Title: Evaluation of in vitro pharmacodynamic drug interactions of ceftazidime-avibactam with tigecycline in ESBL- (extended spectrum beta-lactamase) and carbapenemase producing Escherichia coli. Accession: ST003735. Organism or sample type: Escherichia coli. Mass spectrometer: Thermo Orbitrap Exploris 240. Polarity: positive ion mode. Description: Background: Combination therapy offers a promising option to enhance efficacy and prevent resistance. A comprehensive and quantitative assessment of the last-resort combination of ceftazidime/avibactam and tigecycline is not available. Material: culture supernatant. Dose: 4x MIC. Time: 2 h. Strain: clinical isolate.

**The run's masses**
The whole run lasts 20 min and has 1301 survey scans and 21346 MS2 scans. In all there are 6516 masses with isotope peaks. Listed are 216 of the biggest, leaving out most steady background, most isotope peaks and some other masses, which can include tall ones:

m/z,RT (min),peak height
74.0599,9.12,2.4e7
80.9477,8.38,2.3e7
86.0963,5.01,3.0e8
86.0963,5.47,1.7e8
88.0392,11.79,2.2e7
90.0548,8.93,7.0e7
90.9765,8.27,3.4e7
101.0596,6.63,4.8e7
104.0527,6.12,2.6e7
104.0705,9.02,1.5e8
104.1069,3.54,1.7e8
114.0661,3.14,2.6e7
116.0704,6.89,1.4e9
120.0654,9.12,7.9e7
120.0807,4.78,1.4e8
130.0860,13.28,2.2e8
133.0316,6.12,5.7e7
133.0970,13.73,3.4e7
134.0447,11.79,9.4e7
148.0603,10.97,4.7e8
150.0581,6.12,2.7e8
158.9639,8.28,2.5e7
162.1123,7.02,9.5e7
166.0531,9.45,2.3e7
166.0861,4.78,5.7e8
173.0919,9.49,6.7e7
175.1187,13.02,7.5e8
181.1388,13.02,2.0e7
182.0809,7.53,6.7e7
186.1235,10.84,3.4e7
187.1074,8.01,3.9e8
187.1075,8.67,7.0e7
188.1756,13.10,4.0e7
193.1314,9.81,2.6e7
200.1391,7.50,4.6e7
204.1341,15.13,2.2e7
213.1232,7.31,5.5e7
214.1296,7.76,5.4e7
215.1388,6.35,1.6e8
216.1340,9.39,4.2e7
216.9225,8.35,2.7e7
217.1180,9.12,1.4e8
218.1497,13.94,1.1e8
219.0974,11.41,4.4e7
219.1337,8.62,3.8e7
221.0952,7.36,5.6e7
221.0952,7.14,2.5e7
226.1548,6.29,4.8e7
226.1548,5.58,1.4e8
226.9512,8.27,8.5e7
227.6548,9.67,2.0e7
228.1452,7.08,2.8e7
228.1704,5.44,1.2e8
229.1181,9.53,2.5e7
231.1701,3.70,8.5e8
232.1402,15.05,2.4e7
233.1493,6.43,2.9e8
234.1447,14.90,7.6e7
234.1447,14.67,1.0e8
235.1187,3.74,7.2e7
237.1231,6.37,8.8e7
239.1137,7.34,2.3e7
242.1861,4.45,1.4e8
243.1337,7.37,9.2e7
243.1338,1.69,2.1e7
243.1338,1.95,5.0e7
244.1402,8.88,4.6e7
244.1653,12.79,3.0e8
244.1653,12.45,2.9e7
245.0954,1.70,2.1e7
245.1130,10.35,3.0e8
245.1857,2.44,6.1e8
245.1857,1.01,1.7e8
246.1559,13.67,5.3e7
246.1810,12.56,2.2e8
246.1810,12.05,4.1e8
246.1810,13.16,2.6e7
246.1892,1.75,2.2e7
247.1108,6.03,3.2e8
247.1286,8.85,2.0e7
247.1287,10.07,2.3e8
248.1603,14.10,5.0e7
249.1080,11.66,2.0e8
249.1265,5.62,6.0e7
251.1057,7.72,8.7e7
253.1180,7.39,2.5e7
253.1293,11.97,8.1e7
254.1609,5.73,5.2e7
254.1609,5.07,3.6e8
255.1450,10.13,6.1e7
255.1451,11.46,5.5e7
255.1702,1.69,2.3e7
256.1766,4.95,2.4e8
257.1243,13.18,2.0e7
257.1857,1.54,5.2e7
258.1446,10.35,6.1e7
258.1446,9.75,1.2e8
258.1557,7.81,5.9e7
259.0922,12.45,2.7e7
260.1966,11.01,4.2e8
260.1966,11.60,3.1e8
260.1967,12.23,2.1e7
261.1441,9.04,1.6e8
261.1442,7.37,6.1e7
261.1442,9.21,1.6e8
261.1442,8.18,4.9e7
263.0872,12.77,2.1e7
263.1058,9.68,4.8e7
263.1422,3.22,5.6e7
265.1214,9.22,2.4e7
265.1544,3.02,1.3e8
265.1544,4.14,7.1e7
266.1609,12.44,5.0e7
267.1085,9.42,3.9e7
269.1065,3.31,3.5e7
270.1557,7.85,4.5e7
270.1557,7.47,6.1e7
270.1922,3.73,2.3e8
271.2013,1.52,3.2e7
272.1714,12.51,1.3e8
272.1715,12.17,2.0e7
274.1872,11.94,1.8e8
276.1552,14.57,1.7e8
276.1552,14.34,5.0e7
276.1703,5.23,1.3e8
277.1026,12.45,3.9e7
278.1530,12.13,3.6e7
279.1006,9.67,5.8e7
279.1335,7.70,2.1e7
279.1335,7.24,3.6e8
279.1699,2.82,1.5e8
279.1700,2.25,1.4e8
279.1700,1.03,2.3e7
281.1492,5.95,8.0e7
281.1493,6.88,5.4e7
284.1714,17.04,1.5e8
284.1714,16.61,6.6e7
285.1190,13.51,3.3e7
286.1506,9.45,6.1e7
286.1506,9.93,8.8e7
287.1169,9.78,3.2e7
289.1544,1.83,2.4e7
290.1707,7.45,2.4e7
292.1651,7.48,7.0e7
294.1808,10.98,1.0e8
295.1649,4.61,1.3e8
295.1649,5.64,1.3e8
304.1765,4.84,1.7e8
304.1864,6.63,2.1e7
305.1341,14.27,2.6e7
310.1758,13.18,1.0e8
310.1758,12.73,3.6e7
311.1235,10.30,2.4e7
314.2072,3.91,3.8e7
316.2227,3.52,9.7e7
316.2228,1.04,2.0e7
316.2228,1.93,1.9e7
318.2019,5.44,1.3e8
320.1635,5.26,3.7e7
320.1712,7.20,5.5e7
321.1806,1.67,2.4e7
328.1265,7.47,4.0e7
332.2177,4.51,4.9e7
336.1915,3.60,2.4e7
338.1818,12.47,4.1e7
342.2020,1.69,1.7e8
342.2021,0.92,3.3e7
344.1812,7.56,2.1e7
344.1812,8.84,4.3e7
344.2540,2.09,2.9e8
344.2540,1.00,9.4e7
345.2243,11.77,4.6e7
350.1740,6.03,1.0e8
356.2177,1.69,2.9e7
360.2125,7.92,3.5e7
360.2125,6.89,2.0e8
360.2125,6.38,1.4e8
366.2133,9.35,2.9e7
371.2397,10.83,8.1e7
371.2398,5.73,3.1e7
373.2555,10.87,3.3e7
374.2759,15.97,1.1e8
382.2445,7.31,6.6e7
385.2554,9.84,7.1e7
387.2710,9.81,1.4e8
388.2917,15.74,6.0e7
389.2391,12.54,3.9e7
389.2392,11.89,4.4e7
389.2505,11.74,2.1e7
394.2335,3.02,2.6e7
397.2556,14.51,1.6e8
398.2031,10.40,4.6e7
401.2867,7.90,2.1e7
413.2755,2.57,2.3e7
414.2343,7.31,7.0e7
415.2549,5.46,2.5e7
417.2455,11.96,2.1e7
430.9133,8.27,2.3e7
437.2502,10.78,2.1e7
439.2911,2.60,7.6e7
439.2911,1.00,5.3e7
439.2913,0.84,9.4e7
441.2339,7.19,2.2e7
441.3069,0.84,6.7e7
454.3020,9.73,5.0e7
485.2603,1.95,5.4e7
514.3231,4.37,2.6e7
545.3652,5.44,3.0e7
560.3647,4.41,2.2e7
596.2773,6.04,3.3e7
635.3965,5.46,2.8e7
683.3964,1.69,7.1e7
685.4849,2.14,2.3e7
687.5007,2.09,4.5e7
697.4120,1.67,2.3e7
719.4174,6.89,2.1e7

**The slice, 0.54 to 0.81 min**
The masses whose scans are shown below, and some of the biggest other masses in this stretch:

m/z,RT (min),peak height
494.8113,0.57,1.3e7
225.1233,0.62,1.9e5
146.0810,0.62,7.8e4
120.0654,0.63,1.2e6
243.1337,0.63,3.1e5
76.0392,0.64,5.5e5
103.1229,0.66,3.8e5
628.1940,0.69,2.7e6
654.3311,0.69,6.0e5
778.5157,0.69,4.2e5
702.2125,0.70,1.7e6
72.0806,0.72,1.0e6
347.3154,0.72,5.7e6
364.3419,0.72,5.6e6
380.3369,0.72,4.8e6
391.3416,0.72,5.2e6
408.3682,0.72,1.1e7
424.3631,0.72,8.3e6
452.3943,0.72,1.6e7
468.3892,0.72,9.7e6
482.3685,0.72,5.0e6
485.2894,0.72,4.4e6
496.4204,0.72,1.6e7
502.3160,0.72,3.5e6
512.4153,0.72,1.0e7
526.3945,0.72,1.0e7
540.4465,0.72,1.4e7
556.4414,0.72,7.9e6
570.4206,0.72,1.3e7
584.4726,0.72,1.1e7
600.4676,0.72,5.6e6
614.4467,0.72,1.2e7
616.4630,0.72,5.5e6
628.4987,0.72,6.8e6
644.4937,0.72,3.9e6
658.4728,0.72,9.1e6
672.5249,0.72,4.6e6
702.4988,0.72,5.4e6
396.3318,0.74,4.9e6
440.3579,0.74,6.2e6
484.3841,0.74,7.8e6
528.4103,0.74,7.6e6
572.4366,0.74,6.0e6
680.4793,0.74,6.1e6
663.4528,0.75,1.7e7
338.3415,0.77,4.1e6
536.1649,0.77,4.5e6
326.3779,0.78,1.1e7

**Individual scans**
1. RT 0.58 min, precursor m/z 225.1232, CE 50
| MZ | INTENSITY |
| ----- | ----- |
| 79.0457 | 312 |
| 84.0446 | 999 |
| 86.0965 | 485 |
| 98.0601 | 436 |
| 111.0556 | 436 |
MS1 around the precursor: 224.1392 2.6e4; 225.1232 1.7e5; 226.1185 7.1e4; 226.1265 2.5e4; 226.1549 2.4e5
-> Ion formula C11H17N2O3+; adduct and structure open.
Annotated peaks: 111.0556 C5H7N2O+; 98.0601 C5H8NO+; 86.0965 C5H12N+; 84.0446 C4H6NO+

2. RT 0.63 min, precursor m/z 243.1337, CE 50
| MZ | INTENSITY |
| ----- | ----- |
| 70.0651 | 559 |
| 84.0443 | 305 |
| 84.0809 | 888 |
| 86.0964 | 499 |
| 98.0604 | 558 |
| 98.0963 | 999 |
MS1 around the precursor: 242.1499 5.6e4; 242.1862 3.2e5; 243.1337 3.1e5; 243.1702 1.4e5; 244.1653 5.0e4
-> Ion formula C11H19N2O4+; adduct and structure open.
Annotated peaks: 98.0963 C6H12N+; 98.0604 C5H8NO+; 86.0964 C5H12N+; 84.0809 C5H10N+; 84.0443 C4H6NO+; 70.0651 C4H8N+

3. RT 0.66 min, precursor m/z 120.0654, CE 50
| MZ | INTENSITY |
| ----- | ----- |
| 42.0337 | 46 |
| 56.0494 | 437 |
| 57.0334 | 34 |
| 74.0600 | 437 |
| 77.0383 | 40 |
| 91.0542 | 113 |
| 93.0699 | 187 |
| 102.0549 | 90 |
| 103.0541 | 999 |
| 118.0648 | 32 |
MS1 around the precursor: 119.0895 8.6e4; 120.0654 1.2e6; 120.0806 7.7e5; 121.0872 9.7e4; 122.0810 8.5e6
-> Ion formula C4H10NO3+; adduct and structure open.

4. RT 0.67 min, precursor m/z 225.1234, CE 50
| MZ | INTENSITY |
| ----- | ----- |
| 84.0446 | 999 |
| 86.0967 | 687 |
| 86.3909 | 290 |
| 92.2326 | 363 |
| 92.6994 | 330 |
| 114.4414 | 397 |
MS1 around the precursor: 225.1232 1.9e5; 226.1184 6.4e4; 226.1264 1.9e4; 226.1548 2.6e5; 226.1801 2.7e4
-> Ion formula C11H17N2O3+; adduct and structure open. Class: Carboxylic acids and derivatives.
Annotated peaks: 86.0967 C5H12N+; 84.0446 C4H6NO+

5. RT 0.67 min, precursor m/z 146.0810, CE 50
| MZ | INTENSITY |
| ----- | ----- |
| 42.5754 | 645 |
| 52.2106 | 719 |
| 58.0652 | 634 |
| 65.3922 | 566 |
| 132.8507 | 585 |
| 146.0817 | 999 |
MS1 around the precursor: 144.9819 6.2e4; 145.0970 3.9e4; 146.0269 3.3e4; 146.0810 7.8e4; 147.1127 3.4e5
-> Ion formula C6H12NO3+; adduct and structure open. A better scan would help confirm this. Much of the strong signal is not assigned to this ion.

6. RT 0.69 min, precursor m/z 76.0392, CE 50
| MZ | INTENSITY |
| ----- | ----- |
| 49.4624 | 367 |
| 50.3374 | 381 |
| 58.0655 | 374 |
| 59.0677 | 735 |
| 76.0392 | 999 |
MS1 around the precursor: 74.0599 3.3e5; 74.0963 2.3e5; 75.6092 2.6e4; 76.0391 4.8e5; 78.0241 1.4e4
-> Tentative composition C2H6NO2+. Much of the strong signal is not assigned to this ion.

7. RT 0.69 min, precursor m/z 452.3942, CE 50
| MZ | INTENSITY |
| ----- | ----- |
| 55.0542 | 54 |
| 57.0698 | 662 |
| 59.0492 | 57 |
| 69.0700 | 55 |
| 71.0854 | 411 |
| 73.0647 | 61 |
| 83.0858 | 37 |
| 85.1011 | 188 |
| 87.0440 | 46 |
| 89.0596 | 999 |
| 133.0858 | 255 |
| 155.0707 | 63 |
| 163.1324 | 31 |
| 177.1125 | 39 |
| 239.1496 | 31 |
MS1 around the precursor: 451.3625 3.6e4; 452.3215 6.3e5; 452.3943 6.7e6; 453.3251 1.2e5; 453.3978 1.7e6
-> [M+NH4]+ of C24H50O6; a weak lead is CCCCCCCCCCCCCCOCCOCCOCCOCCOCCO or something close to it. Class: Organooxygen compounds.
Annotated peaks: 155.0707 C8H11O3+; 87.0440 C4H7O2+; 85.1011 C6H13+; 73.0647 C4H9O+; 71.0854 C5H11+; 69.0700 C5H9+; 59.0492 C3H7O+; 57.0698 C4H9+; 55.0542 C4H7+

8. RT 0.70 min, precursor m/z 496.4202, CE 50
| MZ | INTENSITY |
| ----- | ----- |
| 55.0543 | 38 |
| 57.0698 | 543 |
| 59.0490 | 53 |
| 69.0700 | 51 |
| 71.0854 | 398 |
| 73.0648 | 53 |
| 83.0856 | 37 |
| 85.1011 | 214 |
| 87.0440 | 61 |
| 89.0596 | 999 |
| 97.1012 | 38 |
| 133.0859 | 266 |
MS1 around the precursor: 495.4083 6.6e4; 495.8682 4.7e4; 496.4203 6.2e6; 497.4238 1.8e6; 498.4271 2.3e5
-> [M+NH4]+ of C26H54O7; a weak lead is 3,6,9,12,15,18-Hexaoxadotriacontan-1-ol, CCCCCCCCCCCCCCOCCOCCOCCOCCOCCOCCO or something close to it. Class: Organooxygen compounds.
Annotated peaks: 87.0440 C4H7O2+; 85.1011 C6H13+; 73.0648 C4H9O+; 71.0854 C5H11+; 69.0700 C5H9+; 59.0490 C3H7O+; 57.0698 C4H9+

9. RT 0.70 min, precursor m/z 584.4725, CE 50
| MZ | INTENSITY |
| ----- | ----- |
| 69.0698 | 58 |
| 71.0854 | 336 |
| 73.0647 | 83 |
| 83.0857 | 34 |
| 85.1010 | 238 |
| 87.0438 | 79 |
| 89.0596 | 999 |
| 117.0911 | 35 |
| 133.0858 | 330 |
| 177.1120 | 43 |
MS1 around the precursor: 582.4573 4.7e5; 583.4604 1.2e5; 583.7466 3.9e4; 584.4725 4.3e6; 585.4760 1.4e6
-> [M+NH4]+ of C30H62O9; a weak lead is CCCCCCCCCCCCCCOCCOCCOCCOCCOCCOCCOCCOCCO or something close to it. Class: Organooxygen compounds.
Annotated peaks: 177.1120 C8H17O4+; 133.0858 C6H13O3+; 89.0596 C4H9O2+; 87.0438 C4H7O2+; 85.1010 C6H13+; 73.0647 C4H9O+; 71.0854 C5H11+; 69.0698 C5H9+

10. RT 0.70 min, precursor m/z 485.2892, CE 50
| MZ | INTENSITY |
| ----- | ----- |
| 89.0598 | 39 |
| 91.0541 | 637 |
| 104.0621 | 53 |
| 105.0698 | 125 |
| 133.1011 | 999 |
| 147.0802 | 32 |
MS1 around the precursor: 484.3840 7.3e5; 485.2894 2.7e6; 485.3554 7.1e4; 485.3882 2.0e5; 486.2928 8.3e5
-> Likely CCCc1ccc(C2OC(C(O)CO)C3OC(c4ccc(CCC)cc4)OC(CCC)C3O2)cc1 (C29H40O6, [M+H]+). Class: Benzene and substituted derivatives.
Chance of each structure for C29H40O6 [M+H]+: CCCc1ccc(C2OC(C(O)CO)C3OC(c4ccc(CCC)cc4)OC(CCC)C3O2)cc1 0.87; other 0.13
Annotated peaks: 133.1011 C10H13+; 105.0698 C8H9+; 91.0541 C7H7+ benzyl/tropylium

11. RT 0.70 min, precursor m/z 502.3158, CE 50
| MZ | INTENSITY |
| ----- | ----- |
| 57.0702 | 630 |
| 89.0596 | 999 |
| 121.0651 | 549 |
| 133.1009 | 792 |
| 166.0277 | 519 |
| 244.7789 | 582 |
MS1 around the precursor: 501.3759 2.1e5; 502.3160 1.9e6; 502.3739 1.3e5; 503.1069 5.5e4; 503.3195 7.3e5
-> Comes out with scan 10, and together they fit one molecule, C29H40O6, as [M+H]+ there and [M+NH4]+ here. So this ion is probably C29H44NO6+.
Annotated peaks: 133.1009 C10H13+; 121.0651 C8H9O+; 57.0702 C4H9+

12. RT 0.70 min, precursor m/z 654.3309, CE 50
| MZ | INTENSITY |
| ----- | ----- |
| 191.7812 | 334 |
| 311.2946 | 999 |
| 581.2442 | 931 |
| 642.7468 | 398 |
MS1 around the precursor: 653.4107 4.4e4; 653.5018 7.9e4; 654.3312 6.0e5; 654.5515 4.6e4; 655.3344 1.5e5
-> Tentative composition C33H54NO8P2+. A better scan would help confirm this.

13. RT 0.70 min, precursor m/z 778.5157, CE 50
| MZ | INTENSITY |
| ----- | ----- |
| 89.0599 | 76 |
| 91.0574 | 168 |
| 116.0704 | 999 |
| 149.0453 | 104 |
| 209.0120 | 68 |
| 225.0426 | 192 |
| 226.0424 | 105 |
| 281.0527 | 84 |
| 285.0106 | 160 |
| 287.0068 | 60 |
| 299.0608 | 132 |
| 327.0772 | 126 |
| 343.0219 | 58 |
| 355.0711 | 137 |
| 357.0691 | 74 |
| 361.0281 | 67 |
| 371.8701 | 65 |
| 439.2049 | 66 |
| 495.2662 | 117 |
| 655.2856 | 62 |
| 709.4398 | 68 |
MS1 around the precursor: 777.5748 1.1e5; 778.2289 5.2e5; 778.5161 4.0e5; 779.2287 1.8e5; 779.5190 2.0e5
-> By mass alone: 149.0453 C6H5N4O+, 116.0704 C5H10NO2+, 89.0599 C4H9O2+. The spectrum may be mixed.

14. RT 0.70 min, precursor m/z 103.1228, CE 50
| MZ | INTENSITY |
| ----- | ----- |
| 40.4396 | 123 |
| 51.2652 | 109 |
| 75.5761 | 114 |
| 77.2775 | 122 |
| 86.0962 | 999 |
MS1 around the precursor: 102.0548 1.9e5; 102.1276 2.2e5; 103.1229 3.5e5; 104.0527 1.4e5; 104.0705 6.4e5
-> Likely Cadaverine, NCCCCCN (C5H14N2, [M+H]+). Class: Organonitrogen compounds. A better scan would help confirm this.
Chance of each structure for C5H14N2 [M+H]+: Cadaverine, NCCCCCN 0.80; other 0.20
Annotated peaks: 86.0962 C5H12N+

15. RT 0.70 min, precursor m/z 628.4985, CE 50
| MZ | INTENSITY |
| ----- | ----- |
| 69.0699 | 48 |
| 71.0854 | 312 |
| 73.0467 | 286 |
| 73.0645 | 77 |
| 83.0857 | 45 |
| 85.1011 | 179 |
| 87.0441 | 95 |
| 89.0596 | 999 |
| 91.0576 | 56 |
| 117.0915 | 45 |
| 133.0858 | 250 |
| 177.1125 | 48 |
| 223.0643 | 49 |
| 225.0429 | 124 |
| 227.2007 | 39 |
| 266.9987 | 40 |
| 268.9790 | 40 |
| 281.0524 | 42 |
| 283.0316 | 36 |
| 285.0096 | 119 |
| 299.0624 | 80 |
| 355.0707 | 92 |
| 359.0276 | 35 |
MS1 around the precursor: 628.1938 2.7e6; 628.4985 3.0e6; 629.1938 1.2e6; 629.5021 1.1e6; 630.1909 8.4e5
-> Likely formula C32H66O10 ([M+NH4]+, ion C32H70NO10+). Class: Organooxygen compounds.
Chance of each structure for C32H66O10 [M+NH4]+: CCCCCCCCCCCCCCOCCOCCOCCOCCOCCOCCOCCOCCOCCO 0.35; other 0.65
Annotated peaks: 177.1125 C8H17O4+; 133.0858 C6H13O3+; 117.0915 C6H13O2+; 89.0596 C4H9O2+; 87.0441 C4H7O2+; 85.1011 C6H13+; 83.0857 C6H11+; 73.0645 C4H9O+; 71.0854 C5H11+; 69.0699 C5H9+

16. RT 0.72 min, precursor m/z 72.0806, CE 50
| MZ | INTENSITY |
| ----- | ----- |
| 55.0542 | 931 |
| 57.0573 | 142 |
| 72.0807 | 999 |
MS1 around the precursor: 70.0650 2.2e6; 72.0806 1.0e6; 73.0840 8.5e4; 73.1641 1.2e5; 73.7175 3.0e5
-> Ion formula C4H10N+; adduct and structure open. Possibly formed in the source.
Annotated peaks: 72.0807 C4H10N+ (precursor); 55.0542 C4H7+

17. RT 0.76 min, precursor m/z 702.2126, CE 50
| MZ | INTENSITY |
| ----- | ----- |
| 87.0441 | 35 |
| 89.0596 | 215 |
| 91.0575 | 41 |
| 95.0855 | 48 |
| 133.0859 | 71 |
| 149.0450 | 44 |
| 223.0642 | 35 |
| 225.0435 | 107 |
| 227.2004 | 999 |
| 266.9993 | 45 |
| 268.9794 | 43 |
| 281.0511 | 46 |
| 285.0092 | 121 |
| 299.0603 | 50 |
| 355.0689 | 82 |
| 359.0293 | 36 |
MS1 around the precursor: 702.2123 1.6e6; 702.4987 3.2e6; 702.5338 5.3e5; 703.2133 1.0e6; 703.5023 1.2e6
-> Likely siloxane background ion. A better scan would help confirm this. The spectrum may be mixed.

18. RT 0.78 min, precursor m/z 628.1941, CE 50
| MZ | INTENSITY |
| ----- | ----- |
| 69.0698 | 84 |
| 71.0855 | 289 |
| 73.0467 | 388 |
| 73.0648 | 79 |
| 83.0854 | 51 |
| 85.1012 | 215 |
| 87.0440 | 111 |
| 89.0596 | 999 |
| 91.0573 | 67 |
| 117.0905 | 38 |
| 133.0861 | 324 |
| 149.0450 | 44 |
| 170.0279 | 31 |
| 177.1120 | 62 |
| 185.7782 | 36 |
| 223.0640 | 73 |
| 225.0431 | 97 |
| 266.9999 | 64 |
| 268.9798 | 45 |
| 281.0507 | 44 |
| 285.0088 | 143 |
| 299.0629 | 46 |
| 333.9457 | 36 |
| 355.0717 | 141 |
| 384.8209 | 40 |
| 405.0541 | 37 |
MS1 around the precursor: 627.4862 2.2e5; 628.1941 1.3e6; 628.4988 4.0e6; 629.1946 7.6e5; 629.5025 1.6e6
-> Likely siloxane background ion. A better scan would help confirm this. The spectrum may be mixed.

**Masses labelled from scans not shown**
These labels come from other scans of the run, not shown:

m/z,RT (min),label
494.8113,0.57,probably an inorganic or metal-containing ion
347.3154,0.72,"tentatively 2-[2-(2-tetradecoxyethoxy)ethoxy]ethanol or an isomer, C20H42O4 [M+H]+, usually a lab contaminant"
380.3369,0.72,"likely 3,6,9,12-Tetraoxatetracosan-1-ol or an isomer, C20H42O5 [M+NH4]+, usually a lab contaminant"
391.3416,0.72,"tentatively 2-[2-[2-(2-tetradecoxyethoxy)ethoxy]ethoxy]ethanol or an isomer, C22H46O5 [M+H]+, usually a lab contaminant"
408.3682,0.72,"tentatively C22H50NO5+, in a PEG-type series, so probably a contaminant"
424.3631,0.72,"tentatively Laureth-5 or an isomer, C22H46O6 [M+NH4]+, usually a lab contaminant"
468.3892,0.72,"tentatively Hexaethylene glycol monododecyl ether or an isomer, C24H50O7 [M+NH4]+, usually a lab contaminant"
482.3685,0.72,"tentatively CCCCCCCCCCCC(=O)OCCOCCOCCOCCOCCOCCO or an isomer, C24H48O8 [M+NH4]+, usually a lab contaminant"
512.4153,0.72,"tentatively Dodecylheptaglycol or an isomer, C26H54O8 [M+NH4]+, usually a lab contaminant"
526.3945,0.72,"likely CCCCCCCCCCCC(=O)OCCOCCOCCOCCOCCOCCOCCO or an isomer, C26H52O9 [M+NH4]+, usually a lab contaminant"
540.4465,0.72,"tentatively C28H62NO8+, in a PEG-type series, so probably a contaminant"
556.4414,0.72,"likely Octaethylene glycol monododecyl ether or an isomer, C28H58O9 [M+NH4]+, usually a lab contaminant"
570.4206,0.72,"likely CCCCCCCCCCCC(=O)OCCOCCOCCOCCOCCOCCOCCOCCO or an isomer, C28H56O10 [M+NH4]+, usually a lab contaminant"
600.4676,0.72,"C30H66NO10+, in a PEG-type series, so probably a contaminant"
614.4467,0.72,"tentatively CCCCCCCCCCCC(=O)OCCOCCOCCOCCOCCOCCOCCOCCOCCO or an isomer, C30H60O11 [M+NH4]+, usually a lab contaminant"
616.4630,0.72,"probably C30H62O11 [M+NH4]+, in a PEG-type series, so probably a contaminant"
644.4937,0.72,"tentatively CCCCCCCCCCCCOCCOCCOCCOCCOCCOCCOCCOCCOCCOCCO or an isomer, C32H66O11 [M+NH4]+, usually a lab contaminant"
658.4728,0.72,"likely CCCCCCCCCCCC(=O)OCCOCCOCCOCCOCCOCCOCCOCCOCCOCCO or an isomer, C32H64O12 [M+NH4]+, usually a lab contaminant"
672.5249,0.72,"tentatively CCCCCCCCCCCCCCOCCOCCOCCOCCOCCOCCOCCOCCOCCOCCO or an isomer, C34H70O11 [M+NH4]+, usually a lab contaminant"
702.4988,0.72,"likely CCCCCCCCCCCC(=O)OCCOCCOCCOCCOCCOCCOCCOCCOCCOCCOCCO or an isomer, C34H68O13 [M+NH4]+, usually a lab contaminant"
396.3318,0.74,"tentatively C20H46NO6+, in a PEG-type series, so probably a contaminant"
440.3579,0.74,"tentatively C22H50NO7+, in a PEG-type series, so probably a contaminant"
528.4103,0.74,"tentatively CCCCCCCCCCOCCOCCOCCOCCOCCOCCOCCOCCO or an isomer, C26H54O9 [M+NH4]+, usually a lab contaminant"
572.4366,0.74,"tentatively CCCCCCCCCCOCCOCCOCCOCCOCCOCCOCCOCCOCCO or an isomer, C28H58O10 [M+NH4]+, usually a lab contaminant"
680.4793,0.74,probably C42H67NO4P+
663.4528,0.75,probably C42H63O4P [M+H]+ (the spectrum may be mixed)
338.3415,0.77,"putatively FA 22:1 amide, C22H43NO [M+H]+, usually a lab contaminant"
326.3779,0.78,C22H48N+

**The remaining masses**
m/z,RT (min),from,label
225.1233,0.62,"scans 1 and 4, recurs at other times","C11H17N2O3+ (perhaps background, or a peak's tail)"
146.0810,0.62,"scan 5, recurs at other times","probably C6H12NO3+ (the spectrum may be mixed) (perhaps background, or a peak's tail)"
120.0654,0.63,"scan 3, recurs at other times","probably C4H10NO3+ (perhaps background, or a peak's tail)"
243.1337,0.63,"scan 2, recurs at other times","C11H19N2O4+ (perhaps background, or a peak's tail)"
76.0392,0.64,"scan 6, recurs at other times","tentatively C2H6NO2+ (the spectrum may be mixed) (perhaps background, or a peak's tail)"
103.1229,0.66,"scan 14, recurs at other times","likely Cadaverine, C5H14N2 [M+H]+ (perhaps background, or a peak's tail)"
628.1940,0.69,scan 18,probably a siloxane background ion
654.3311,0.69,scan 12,tentatively C33H54NO8P2+
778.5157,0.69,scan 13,not assigned
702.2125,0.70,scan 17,probably a siloxane background ion
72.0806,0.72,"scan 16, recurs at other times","C4H10N+ (perhaps background, or a peak's tail)"
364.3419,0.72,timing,"probably [M+NH4]+ of the molecule that gives 347.3154 (tentatively 2-[2-(2-tetradecoxyethoxy)ethoxy]ethanol or an isomer), usually a lab contaminant"
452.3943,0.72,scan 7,"tentatively CCCCCCCCCCCCCCOCCOCCOCCOCCOCCO or an isomer, C24H50O6 [M+NH4]+, usually a lab contaminant"
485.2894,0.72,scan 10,"likely CCCc1ccc(C2OC(C(O)CO)C3OC(c4ccc(CCC)cc4)OC(CCC)C3O2)cc1, C29H40O6 [M+H]+"
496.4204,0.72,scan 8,"tentatively 3,6,9,12,15,18-Hexaoxadotriacontan-1-ol or an isomer, C26H54O7 [M+NH4]+, usually a lab contaminant"
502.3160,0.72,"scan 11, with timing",probably [M+NH4]+ of the molecule that gives 485.2894 (C29H40O6)
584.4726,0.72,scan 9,"tentatively CCCCCCCCCCCCCCOCCOCCOCCOCCOCCOCCOCCOCCO or an isomer, C30H62O9 [M+NH4]+, usually a lab contaminant"
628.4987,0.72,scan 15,"probably C32H66O10 [M+NH4]+, in a PEG-type series, so probably a contaminant"
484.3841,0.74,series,"probably a PEG-type polymer or detergent, in a series with steps of C2H4O"
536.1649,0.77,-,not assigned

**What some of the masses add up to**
- At 0.72 min, 2 masses probably come from one molecule, likely CCCc1ccc(C2OC(C(O)CO)C3OC(c4ccc(CCC)cc4)OC(CCC)C3O2)cc1 (C29H40O6): 485.2894 [M+H]+ and 502.3160 [M+NH4]+.
- At 0.72 min, 2 masses probably come from one molecule, tentatively 2-[2-(2-tetradecoxyethoxy)ethoxy]ethanol or an isomer (C20H42O4), usually a lab contaminant: 347.3154 [M+H]+ and 364.3419 [M+NH4]+.